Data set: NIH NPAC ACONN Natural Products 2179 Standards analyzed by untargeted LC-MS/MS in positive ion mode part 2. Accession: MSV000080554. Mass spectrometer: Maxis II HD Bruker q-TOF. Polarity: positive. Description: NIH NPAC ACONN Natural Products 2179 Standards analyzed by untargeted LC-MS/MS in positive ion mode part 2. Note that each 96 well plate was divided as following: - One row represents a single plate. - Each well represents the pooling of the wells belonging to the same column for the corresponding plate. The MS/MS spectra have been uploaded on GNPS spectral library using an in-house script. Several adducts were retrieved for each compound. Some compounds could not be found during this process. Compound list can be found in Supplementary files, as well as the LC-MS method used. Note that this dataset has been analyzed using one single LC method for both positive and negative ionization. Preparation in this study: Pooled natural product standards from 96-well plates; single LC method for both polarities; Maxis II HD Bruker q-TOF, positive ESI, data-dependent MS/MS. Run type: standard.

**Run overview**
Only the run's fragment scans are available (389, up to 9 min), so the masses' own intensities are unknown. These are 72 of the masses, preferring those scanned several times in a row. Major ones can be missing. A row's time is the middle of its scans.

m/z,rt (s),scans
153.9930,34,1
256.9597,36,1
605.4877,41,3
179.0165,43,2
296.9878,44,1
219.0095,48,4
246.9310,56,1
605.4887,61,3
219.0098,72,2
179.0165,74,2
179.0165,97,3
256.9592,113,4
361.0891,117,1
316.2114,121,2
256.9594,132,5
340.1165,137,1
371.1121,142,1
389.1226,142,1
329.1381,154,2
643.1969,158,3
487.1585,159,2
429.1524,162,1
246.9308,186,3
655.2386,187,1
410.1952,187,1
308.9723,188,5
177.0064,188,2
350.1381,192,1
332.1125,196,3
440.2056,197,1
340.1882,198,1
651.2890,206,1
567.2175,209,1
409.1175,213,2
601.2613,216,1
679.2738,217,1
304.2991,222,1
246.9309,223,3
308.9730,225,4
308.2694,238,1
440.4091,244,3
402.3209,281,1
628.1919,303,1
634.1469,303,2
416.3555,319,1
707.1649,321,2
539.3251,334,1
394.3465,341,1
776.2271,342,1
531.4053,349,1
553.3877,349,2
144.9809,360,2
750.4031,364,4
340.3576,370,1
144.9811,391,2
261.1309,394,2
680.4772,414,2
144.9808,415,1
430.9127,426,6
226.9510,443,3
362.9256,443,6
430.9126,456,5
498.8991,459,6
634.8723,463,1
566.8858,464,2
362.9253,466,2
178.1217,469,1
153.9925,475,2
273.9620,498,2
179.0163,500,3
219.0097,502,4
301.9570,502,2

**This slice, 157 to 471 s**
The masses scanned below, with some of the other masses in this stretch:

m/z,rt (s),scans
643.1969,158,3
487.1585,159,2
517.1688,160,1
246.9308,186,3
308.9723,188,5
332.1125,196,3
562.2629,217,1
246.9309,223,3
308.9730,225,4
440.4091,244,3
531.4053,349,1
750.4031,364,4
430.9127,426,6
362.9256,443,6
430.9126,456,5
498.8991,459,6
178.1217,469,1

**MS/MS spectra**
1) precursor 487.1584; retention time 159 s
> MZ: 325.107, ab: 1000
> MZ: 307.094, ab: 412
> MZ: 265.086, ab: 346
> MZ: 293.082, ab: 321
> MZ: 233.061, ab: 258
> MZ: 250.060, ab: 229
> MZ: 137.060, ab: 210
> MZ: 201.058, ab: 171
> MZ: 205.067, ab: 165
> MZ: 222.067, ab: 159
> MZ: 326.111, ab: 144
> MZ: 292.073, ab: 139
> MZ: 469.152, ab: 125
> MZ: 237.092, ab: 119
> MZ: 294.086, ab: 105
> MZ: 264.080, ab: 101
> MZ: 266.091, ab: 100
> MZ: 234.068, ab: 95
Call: Composition C25H27O10+; not identified further. Estimated probability 0.95.

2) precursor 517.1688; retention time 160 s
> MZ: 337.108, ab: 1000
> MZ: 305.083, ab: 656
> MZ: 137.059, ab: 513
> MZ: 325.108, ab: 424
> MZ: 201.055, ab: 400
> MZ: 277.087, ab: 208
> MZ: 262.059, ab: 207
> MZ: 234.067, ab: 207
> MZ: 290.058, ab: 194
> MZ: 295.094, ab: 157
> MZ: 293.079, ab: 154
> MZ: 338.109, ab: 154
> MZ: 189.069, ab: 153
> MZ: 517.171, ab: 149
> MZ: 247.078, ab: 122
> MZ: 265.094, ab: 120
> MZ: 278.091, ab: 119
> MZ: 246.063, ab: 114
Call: Composition C26H29O11+; not identified further. Estimated probability 0.96. Likely class: 2-arylbenzofuran flavonoids.
Structure candidates for C26H30O12 [M+H-H2O]+, most likely first:
- Aegineoside, COc1cc(C2Oc3c(OC)cc(C=CC(=O)O)cc3C2CO)ccc1OC1OC(CO)C(O)C(O)C1O: 9%
- COc1cc(C2Oc3c(OC)cc(C=CC(=O)OCC4OC(O)C(O)C(O)C4O)cc3C2CO)ccc1O (in silico): 6%
- COc1cc(C2Oc3c(OC)cc(C=CC(=O)OC4OC(CO)C(O)C(O)C4O)cc3C2CO)ccc1O (in silico): 5%
- not listed: 80%

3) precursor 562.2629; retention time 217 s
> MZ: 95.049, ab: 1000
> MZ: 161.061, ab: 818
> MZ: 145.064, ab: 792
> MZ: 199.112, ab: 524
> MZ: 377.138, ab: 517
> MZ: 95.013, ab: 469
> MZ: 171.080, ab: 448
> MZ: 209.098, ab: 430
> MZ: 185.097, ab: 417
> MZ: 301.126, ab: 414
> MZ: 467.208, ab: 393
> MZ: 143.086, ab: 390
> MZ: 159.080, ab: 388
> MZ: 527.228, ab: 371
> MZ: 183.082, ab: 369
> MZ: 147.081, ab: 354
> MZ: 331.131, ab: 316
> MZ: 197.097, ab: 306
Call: Composition C29H40NO10+; not identified further. Estimated probability 0.99. Likely class: Steroids and steroid derivatives.

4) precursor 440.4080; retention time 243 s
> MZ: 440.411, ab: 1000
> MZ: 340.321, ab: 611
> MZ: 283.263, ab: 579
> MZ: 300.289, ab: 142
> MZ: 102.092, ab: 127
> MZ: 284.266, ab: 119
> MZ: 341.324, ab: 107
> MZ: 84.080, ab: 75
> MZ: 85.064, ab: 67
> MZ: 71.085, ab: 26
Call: Likely formula C27H53NO3 ([M+H]+, ion C27H54NO3+). Estimated probability 0.94.
Structure candidates for C27H53NO3 [M+H]+, most likely first:
- CCCCCCCCCCCCCCCC(=O)OCCN1C(C)(C)CC(O)CC1(C)C (in silico): 20%
- not listed: 80%

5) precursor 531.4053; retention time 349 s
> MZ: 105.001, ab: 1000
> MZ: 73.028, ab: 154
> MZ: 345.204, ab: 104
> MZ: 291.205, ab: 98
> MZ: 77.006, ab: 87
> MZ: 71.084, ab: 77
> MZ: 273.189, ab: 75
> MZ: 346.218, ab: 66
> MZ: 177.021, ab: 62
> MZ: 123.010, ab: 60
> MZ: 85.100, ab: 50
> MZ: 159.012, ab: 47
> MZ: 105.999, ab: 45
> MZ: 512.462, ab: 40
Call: Likely formula C30H58O5S ([M+H]+, ion C30H59O5S+). Estimated probability 0.96. Likely class: Carboxylic acids and derivatives.
Structure candidates for C30H58O5S [M+H]+, most likely first:
- Didodecyl 3,3'-sulphinylbispropionate, CCCCCCCCCCCCOC(=O)CC[S+]([O-])CCC(=O)OCCCCCCCCCCCC: 44%
- CCCCCCCCCCCCOC(=O)CCSCCC(=O)OCCCCCCC(O)CCCCC: 4%
- CCCCCCCCCCCCOC(=O)CCSCC(O)C(=O)OCCCCCCCCCCCC: 3%
- CCCCCCCCCCCCOC(=O)CCSCCC(=O)OCCCCCCCCCCCCO (in silico): 3%
- not listed: 46%

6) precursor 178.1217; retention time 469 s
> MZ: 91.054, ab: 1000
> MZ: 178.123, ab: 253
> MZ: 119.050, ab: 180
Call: Composition C11H16NO+; not identified further. Estimated probability 0.99.
Structure candidates for C11H16NO [M]+, most likely first:
- (2-formylphenyl)methyl-trimethylazanium, C[N+](C)(C)Cc1ccccc1C=O: 21%
- (4-formylphenyl)methyl-trimethylazanium, C[N+](C)(C)Cc1ccc(C=O)cc1: 21%
- trimethyl-(2-oxo-1-phenylethyl)azanium, C[N+](C)(C)C(C=O)c1ccccc1: 5%
- trimethyl(phenacyl)azanium, C[N+](C)(C)CC(=O)c1ccccc1: 5%
- not listed: 48%

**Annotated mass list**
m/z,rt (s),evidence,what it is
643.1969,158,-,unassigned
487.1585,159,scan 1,C25H27O10+
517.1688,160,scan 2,C26H29O11+
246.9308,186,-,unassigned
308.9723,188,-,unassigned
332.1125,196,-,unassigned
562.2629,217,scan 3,C29H40NO10+
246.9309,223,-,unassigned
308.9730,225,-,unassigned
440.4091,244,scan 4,probably C27H53NO3 [M+H]+
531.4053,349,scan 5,probably C30H58O5S [M+H]+
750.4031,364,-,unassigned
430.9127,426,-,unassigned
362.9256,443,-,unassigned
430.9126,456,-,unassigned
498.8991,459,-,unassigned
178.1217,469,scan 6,C11H16NO+